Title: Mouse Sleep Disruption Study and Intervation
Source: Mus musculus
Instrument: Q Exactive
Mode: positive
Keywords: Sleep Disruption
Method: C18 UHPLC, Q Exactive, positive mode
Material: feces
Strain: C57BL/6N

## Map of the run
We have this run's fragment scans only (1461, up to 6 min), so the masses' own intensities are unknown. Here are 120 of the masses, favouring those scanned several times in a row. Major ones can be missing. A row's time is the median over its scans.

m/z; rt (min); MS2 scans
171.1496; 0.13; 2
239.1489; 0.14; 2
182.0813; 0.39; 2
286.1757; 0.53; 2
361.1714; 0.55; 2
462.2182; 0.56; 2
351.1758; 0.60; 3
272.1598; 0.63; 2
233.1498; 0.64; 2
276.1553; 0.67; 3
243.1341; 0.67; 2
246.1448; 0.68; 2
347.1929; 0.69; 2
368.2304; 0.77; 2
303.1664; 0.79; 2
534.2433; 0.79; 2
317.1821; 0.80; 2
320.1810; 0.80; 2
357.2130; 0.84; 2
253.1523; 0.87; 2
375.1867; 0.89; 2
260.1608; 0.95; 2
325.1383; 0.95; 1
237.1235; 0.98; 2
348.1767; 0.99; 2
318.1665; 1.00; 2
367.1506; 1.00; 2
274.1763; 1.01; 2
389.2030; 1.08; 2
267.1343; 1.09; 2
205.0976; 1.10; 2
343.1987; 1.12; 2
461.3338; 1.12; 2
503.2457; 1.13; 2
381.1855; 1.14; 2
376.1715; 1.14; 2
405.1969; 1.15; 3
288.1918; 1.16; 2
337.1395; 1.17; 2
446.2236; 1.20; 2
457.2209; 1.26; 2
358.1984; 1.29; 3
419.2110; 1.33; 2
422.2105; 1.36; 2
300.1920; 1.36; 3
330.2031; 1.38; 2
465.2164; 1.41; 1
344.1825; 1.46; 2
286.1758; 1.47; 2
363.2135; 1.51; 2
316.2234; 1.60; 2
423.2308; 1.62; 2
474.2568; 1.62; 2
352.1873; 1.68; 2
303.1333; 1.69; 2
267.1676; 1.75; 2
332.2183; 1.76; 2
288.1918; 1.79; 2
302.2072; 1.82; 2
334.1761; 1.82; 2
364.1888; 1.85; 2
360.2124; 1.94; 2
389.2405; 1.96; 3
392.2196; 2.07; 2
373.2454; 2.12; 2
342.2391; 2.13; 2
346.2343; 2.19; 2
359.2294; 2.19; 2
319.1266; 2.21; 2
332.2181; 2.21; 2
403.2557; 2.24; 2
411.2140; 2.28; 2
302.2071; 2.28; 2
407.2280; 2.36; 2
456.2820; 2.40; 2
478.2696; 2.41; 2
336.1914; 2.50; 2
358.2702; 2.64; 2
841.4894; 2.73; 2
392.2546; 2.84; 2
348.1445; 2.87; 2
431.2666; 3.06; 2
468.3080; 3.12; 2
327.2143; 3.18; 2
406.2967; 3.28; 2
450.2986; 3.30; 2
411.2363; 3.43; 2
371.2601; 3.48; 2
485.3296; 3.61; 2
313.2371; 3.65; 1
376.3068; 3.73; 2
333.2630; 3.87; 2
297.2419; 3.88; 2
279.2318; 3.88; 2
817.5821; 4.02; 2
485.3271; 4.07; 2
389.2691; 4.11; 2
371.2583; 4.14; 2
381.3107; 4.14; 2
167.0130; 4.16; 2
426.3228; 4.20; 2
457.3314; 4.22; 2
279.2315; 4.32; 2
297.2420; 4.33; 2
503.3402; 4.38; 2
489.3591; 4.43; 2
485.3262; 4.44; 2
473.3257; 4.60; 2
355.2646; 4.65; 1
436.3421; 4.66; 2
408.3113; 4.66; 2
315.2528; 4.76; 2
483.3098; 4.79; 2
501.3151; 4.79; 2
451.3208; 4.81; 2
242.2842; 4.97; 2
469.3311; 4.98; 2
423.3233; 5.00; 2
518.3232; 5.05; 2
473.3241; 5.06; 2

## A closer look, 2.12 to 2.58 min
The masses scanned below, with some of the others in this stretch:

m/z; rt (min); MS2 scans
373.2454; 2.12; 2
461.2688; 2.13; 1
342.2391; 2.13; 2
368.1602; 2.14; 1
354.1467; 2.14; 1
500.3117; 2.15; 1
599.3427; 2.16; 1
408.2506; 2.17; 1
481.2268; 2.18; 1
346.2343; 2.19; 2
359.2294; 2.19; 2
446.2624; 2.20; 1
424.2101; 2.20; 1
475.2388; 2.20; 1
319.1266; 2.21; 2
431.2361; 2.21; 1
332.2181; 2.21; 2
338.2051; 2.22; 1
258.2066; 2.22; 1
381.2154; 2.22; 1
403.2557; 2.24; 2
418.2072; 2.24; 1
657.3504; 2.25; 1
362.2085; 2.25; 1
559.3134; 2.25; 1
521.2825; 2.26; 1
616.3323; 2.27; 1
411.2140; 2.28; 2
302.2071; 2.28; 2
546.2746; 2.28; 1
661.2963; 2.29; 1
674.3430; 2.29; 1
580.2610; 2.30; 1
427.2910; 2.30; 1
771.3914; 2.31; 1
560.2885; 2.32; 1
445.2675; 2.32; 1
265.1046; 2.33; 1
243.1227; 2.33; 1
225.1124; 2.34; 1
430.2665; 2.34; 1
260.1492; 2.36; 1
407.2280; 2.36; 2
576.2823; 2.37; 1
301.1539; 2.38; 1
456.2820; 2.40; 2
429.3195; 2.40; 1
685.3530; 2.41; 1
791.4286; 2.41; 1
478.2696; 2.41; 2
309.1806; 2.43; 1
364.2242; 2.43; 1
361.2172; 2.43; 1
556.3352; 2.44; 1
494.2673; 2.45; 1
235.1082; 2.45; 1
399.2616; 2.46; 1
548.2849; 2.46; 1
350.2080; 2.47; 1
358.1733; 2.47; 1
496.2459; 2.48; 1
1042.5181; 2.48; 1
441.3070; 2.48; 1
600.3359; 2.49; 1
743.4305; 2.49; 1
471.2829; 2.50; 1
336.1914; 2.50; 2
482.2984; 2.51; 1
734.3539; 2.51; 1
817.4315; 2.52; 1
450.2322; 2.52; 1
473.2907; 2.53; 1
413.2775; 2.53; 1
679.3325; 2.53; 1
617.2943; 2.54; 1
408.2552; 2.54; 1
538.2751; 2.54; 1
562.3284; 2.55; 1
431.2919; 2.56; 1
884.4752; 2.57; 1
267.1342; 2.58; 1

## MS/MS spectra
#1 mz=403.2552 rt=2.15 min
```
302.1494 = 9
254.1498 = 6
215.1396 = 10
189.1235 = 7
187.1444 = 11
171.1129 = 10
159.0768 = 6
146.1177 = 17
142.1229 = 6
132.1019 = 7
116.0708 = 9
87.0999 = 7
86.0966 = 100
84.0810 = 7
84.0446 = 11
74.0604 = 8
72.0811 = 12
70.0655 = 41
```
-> Likely formula C18H34N4O6 ([M+H]+, ion C18H35N4O6+). Confidence 0.89. Class: Polypeptides.

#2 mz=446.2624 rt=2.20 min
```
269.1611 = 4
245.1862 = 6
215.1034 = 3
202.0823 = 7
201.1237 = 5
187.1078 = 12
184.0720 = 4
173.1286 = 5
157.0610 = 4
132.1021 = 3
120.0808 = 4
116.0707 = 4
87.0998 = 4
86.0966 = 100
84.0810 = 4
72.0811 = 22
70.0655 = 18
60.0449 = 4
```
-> Small ions: 86.0966 C5H12N+, 72.0811 C4H10N+, 70.0655 C4H8N+. Possible markers: 70.0655 (proline immonium). No confident formula. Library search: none.

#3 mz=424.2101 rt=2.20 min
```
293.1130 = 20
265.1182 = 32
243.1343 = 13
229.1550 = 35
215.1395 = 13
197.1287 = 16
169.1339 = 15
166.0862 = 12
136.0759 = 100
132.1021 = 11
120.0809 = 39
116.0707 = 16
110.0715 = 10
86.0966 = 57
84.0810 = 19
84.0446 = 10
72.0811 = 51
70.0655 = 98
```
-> [M+H]+ of C20H29N3O7; a weak lead is Tyr-Ile-Glu, CCC(C)C(NC(=O)C(N)Cc1ccc(O)cc1)C(=O)NC(CCC(=O)O)C(=O)O or something close to it. Confidence 0.51.

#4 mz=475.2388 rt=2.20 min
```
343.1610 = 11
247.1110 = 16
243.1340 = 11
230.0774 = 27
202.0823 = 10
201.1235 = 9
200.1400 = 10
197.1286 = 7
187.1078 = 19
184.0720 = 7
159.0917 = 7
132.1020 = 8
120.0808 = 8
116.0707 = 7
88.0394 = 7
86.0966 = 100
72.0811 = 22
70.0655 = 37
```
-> Tentative composition C20H35N4O9+. Confidence 0.67.

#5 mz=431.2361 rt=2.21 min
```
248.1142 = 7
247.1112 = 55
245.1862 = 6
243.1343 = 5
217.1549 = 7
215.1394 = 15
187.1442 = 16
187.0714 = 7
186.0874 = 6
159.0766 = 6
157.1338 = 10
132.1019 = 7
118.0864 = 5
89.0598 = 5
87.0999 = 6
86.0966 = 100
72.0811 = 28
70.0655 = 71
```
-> Small ions: 118.0864 C5H12NO2+, 89.0598 C4H9O2+, 86.0966 C5H12N+, 72.0811 C4H10N+, 70.0655 C4H8N+. Possible markers: 86.0966 (leucine or isoleucine immonium), 70.0655 (proline immonium). No confident formula. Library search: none.

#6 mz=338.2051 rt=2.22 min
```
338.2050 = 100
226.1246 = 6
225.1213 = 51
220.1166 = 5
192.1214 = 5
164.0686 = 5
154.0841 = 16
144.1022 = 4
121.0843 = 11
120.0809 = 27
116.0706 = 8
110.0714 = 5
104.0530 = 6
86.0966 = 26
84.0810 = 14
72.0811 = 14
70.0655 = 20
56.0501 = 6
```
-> Likely formula C15H29N3O4 ([M+Na]+, ion C15H29N3NaO4+). Confidence 0.83.

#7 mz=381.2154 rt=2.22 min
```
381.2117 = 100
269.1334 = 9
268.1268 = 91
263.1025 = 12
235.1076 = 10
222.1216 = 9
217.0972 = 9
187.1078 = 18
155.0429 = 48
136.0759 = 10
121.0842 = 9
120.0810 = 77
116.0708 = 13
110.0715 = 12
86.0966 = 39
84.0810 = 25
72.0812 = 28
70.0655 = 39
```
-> Small ions: 116.0708 C5H10NO2+, 86.0966 C5H12N+, 84.0810 C5H10N+, 72.0812 C4H10N+, 70.0655 C4H8N+. Possible markers: 86.0966 (leucine or isoleucine immonium), 84.0810 (lysine or pipecolate immonium), 70.0655 (proline immonium). No confident formula. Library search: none.

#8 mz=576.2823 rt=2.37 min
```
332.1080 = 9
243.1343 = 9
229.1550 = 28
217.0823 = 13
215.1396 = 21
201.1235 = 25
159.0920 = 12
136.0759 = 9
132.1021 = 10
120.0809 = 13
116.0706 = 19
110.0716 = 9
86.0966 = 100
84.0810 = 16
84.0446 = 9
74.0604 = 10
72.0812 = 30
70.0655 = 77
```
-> Small ions: 116.0706 C5H10NO2+, 86.0966 C5H12N+, 84.0810 C5H10N+, 72.0812 C4H10N+, 70.0655 C4H8N+. Possible markers: 86.0966 (leucine or isoleucine immonium), 84.0810 (lysine or pipecolate immonium), 70.0655 (proline immonium). No confident formula. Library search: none.

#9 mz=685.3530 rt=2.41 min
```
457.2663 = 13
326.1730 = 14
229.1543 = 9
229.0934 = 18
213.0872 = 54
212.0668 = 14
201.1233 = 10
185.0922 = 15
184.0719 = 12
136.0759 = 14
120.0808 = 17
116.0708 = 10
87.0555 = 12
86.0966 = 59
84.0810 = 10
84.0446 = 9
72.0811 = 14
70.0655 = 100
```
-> Small ions: 87.0555 C3H7N2O+, 86.0966 C5H12N+, 84.0810 C5H10N+, 72.0811 C4H10N+, 70.0655 C4H8N+. Possible markers: 70.0655 (proline immonium). No confident formula. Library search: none.

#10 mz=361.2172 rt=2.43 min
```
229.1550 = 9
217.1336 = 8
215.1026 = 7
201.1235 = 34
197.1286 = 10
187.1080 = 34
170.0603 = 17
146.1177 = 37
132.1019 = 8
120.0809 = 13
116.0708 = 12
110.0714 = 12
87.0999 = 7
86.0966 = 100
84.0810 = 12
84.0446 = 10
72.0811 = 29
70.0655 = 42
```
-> Small ions: 116.0708 C5H10NO2+, 86.0966 C5H12N+, 84.0810 C5H10N+, 72.0811 C4H10N+, 70.0655 C4H8N+. Possible markers: 86.0966 (leucine or isoleucine immonium), 70.0655 (proline immonium). No confident formula. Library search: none.

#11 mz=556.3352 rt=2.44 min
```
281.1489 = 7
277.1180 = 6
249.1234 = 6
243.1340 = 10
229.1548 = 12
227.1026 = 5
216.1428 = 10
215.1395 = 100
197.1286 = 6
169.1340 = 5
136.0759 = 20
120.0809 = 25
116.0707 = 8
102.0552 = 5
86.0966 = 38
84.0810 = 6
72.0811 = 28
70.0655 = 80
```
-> Tentative composition C26H46N5O8+. Confidence 0.74.

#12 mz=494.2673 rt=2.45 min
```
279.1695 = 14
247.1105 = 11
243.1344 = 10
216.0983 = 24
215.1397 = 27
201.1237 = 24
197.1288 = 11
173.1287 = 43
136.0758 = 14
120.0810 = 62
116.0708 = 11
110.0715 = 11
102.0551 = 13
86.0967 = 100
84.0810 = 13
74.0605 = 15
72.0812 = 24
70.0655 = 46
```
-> Small ions: 86.0967 C5H12N+, 84.0810 C5H10N+, 74.0605 C3H8NO+, 72.0812 C4H10N+, 70.0655 C4H8N+. Possible markers: 86.0967 (leucine or isoleucine immonium), 70.0655 (proline immonium). No confident formula. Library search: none.

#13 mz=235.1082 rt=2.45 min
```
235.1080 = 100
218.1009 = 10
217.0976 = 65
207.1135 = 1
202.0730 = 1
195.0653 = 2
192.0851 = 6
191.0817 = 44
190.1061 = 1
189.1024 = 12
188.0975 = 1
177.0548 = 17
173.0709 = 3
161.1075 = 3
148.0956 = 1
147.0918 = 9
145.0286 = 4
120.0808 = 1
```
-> Neutral losses: H2O to 217.0976, CH2O2 to 189.1024. [M+H]+ of C12H14N2O3; best candidate, uncertain: 4-(2-hydroxyethyl)-6,7-dimethyl-1H-quinoxaline-2,3-dione, Cc1cc2[nH]c(=O)c(=O)n(CCO)c2cc1C. Confidence 0.60.
Possible structures for C12H14N2O3 [M+H]+ (probability):
- 4-(2-hydroxyethyl)-6,7-dimethyl-1H-quinoxaline-2,3-dione, Cc1cc2[nH]c(=O)c(=O)n(CCO)c2cc1C (60%)
- 6-methyl-4-morpholin-4-yl-1H-furo[3,4-c]pyridin-3-one, Cc1cc2c(c(N3CCOCC3)n1)C(=O)OC2 (6%)
- not listed (34%)

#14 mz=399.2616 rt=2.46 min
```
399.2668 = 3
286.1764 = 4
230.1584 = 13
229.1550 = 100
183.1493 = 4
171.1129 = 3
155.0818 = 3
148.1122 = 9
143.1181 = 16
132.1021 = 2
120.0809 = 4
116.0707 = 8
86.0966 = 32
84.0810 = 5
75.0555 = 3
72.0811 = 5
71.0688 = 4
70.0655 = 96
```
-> [M+H]+ of C19H34N4O5; a weak lead is CCC(C)C(NC(=O)C1CCCN1C(=O)C(NC(=O)C(C)N)C(C)C)C(=O)O or something close to it. Confidence 0.52.
Possible structures for C19H34N4O5 [M+H]+ (probability):
- CCC(C)C(NC(=O)C1CCCN1C(=O)C(NC(=O)C(C)N)C(C)C)C(=O)O (36%)
- CC(C)CC(NC(=O)C1CCCN1C(=O)C(NC(=O)C(C)N)C(C)C)C(=O)O (in silico) (3%)
- not listed (61%)

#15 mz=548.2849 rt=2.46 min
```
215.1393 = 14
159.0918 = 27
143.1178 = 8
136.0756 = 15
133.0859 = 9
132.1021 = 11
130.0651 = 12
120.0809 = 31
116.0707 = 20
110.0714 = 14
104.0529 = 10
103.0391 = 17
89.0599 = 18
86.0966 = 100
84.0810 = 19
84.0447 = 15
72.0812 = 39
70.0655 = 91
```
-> Small ions: 159.0918 C10H11N2+, 116.0707 C5H10NO2+, 86.0966 C5H12N+, 72.0812 C4H10N+, 70.0655 C4H8N+. Possible markers: 159.0918 (tryptophan immonium), 86.0966 (leucine or isoleucine immonium), 70.0655 (proline immonium). No confident formula. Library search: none.

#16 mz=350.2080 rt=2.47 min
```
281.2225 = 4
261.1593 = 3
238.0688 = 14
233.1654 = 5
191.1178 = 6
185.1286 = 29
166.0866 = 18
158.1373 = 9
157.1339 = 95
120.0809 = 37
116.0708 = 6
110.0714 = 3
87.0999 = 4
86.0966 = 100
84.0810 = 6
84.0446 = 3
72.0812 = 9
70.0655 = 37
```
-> Likely formula C18H27N3O4 ([M+H]+, ion C18H28N3O4+). Confidence 0.98. Class: Polypeptides.
Possible structures for C18H27N3O4 [M+H]+ (probability):
- Ala-Ile-Phe, CCC(C)C(NC(=O)C(C)N)C(=O)NC(Cc1ccccc1)C(=O)O (8%)
- Leu-Ala-Phe, CC(C)CC(N)C(=O)NC(C)C(=O)NC(Cc1ccccc1)C(=O)O (5%)
- not listed (87%)

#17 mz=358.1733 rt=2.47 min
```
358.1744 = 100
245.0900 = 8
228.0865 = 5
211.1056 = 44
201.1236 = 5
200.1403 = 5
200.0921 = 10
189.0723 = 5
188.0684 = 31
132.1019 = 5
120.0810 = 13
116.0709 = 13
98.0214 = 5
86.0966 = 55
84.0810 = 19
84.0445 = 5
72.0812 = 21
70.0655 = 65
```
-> Tentative composition C17H25N3NaO4+. Confidence 0.64.

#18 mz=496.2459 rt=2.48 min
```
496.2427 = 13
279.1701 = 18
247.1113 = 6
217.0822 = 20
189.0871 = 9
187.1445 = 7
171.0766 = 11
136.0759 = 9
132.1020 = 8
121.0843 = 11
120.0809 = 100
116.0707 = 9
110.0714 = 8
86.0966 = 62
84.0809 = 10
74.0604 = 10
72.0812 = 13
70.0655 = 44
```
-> Likely formula C27H33N3O6 ([M+H]+, ion C27H34N3O6+). This scan alone may not settle the call. Confidence 0.89.
Possible structures for C27H33N3O6 [M+H]+ (probability):
- COc1ccc2cc1Oc1cc(cc(OC)c1O)C=CC(=O)NCCCCNCCCNC(=O)C=C2 (6%)
- COc1cc2ccc1Oc1cc(cc(OC)c1O)C=CC(=O)NCCCCNCCCNC(=O)C=C2 (in silico) (4%)
- COc1c2ccc(c1OC)Oc1cc(ccc1O)C=CC(=O)NCCCNCCCCNC(=O)C=C2 (3%)
- not listed (87%)

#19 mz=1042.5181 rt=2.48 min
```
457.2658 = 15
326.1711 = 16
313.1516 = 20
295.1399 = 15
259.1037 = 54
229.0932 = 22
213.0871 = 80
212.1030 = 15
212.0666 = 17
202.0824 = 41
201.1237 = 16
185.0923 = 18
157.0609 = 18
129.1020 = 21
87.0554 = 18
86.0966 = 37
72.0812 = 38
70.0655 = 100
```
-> Small ions: 87.0554 C3H7N2O+, 86.0966 C5H12N+, 72.0812 C4H10N+, 70.0655 C4H8N+. Possible markers: 70.0655 (proline immonium). No confident formula. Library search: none.

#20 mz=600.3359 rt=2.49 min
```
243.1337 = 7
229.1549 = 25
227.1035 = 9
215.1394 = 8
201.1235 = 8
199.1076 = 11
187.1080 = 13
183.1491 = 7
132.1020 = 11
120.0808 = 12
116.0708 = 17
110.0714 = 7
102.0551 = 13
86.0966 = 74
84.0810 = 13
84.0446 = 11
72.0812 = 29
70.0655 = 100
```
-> Small ions: 116.0708 C5H10NO2+, 86.0966 C5H12N+, 84.0810 C5H10N+, 72.0812 C4H10N+, 70.0655 C4H8N+. Possible markers: 86.0966 (leucine or isoleucine immonium), 70.0655 (proline immonium). No confident formula. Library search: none.

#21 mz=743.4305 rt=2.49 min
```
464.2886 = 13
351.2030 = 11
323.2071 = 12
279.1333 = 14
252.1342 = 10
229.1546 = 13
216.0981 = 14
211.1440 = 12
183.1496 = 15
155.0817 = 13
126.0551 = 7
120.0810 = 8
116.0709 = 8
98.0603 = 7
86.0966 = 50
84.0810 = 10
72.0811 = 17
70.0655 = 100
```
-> Small ions: 116.0709 C5H10NO2+, 86.0966 C5H12N+, 84.0810 C5H10N+, 72.0811 C4H10N+, 70.0655 C4H8N+. Possible markers: 86.0966 (leucine or isoleucine immonium), 70.0655 (proline immonium). No confident formula. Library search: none.

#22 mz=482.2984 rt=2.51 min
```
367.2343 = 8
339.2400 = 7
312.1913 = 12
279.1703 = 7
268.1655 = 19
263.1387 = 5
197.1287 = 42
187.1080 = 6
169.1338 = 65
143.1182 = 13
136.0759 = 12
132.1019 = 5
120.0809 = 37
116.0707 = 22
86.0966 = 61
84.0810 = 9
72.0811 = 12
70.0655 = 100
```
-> Likely formula C23H39N5O6 ([M+H]+, ion C23H40N5O6+). Confidence 0.92. Class: Polypeptides. This scan alone may not settle the call.

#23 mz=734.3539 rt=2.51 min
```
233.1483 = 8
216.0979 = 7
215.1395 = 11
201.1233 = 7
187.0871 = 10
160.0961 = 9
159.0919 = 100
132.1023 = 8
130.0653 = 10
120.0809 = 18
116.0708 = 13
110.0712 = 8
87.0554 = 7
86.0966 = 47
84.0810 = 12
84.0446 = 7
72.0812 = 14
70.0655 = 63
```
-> Small ions: 159.0919 C10H11N2+, 116.0708 C5H10NO2+, 86.0966 C5H12N+, 72.0812 C4H10N+, 70.0655 C4H8N+. Possible markers: 159.0919 (tryptophan immonium), 86.0966 (leucine or isoleucine immonium), 70.0655 (proline immonium). No confident formula. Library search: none.

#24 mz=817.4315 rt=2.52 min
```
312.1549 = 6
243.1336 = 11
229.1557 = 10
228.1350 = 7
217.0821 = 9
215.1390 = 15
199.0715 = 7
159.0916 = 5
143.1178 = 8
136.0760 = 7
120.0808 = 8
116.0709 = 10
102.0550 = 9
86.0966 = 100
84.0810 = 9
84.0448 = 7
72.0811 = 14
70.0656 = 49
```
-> Tentative composition C35H61N8O14+. The call may need more than this one scan. Confidence 0.56.

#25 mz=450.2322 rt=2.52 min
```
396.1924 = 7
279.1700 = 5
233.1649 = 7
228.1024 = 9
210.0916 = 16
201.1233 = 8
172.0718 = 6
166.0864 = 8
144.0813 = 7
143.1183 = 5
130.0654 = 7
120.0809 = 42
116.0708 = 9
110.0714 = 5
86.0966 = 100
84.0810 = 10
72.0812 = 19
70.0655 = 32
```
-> Tentative composition C21H32N5O6+. This scan alone may not settle the call. Confidence 0.69.

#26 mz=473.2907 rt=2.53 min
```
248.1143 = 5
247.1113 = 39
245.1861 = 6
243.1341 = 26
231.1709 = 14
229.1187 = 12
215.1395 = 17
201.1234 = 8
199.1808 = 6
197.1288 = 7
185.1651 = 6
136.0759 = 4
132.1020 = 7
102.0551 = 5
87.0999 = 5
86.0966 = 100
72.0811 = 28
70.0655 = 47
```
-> Small ions: 102.0551 C4H8NO2+, 86.0966 C5H12N+, 72.0811 C4H10N+, 70.0655 C4H8N+. Possible markers: 86.0966 (leucine or isoleucine immonium), 70.0655 (proline immonium). No confident formula. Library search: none.

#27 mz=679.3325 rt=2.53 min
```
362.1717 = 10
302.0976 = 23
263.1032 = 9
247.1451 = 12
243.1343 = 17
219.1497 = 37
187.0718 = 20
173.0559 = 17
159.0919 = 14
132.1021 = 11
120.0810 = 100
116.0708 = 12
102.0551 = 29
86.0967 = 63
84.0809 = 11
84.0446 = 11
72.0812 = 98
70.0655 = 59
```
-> Likely formula C31H46N6O11 ([M+H]+, ion C31H47N6O11+). Confidence 0.91. Class: Polypeptides.

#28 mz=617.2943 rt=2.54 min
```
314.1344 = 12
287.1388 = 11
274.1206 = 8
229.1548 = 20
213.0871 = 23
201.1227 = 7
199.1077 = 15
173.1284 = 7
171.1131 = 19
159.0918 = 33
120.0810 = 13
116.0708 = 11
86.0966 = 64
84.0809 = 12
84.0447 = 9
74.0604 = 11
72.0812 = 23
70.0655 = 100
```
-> Small ions: 159.0918 C10H11N2+, 86.0966 C5H12N+, 84.0809 C5H10N+, 72.0812 C4H10N+, 70.0655 C4H8N+. Possible markers: 159.0918 (tryptophan immonium), 86.0966 (leucine or isoleucine immonium), 70.0655 (proline immonium). No confident formula. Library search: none.

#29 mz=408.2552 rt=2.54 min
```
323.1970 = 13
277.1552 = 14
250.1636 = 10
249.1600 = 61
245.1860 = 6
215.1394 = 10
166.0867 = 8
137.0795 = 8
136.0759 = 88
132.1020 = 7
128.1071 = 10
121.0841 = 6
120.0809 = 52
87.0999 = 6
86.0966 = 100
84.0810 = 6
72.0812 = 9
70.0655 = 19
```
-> Small ions: 86.0966 C5H12N+, 84.0810 C5H10N+, 72.0812 C4H10N+, 70.0655 C4H8N+. Possible markers: 86.0966 (leucine or isoleucine immonium), 70.0655 (proline immonium). No confident formula. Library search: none.

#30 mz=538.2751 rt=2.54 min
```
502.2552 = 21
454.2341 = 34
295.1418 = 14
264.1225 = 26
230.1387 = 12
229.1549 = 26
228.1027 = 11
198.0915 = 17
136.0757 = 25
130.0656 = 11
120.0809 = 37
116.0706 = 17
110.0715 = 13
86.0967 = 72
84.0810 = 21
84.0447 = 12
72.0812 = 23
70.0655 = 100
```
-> Neutral losses: 2 H2O to 502.2552. Small ions: 116.0706 C5H10NO2+, 86.0967 C5H12N+, 84.0810 C5H10N+, 72.0812 C4H10N+, 70.0655 C4H8N+. Possible markers: 86.0967 (leucine or isoleucine immonium), 84.0810 (lysine or pipecolate immonium), 70.0655 (proline immonium). No confident formula. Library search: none.

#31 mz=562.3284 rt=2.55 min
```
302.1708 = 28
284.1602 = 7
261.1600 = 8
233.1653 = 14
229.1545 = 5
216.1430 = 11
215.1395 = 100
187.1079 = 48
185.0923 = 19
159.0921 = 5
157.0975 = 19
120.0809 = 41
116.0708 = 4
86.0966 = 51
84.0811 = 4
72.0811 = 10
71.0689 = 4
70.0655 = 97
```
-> Small ions: 86.0966 C5H12N+, 72.0811 C4H10N+, 70.0655 C4H8N+. Possible markers: 86.0966 (leucine or isoleucine immonium), 70.0655 (proline immonium). No confident formula. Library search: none.

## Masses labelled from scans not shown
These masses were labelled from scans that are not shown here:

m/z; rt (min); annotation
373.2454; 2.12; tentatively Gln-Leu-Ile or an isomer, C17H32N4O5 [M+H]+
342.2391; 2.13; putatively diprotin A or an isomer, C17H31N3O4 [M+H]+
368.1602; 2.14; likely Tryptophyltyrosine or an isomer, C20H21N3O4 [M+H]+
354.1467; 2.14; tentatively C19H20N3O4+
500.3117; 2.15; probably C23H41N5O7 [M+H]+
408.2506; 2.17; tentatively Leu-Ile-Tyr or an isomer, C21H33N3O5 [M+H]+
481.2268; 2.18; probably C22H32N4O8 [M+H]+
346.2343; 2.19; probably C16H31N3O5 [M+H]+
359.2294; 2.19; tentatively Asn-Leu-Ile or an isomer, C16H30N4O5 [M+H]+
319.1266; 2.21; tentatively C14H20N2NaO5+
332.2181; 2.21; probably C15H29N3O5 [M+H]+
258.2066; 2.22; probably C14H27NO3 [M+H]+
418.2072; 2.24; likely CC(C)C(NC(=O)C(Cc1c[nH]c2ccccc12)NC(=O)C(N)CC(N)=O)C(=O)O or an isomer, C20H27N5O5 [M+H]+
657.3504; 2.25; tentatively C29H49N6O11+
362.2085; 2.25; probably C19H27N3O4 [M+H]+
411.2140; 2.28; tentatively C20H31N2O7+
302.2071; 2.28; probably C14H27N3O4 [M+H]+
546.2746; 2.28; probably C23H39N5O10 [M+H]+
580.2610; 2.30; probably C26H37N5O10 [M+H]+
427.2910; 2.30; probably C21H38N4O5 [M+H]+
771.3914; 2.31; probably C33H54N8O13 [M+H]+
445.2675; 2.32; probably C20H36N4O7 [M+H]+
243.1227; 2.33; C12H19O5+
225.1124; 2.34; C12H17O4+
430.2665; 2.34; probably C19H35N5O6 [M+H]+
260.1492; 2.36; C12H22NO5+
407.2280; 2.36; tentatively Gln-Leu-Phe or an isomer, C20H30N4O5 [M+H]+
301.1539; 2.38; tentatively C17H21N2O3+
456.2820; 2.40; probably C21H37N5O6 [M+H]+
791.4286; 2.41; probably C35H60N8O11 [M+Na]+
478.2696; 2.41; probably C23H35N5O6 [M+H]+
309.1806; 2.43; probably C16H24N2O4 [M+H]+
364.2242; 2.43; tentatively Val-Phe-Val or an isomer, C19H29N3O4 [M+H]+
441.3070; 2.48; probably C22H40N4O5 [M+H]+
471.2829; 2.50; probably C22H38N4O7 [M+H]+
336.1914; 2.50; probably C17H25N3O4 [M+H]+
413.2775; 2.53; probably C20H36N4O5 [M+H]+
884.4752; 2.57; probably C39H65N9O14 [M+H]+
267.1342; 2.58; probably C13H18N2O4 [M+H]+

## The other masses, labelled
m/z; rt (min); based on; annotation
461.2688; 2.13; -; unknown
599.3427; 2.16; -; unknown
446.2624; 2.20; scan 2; unknown
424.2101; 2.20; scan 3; tentatively Tyr-Ile-Glu or an isomer, C20H29N3O7 [M+H]+
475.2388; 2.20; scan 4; tentatively C20H35N4O9+
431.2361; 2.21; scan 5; unknown
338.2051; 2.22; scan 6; probably C15H29N3O4 [M+Na]+
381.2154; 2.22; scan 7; unknown
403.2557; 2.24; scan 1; probably C18H34N4O6 [M+H]+
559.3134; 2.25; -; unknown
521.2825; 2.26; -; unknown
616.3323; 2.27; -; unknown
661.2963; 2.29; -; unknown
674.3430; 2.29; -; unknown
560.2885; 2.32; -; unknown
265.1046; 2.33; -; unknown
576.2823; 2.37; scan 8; unknown
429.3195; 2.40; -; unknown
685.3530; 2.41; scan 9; unknown
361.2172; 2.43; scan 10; unknown
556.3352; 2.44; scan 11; tentatively C26H46N5O8+
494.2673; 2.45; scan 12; unknown
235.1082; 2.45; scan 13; tentatively 4-(2-hydroxyethyl)-6,7-dimethyl-1H-quinoxaline-2,3-dione, C12H14N2O3 [M+H]+
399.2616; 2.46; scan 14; tentatively CCC(C)C(NC(=O)C1CCCN1C(=O)C(NC(=O)C(C)N)C(C)C)C(=O)O or an isomer, C19H34N4O5 [M+H]+
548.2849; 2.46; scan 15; unknown
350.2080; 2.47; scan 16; probably C18H27N3O4 [M+H]+
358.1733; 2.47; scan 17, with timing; probably [M+Na]+ of the molecule that gives 336.1914 (C17H25N3O4)
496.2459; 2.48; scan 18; probably C27H33N3O6 [M+H]+
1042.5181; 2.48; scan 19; unknown
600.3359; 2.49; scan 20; unknown
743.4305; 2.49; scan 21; unknown
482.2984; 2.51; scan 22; probably C23H39N5O6 [M+H]+
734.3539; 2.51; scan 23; unknown
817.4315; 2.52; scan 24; tentatively C35H61N8O14+
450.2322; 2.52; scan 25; tentatively C21H32N5O6+
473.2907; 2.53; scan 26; unknown
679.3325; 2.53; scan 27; probably C31H46N6O11 [M+H]+
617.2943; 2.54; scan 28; unknown
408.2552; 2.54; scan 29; unknown
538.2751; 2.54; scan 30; unknown
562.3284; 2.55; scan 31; unknown
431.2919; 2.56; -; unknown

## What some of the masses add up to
- At 2.50 min, 2 masses probably come from one molecule, C17H25N3O4: 336.1914 [M+H]+ and 358.1733 [M+Na]+.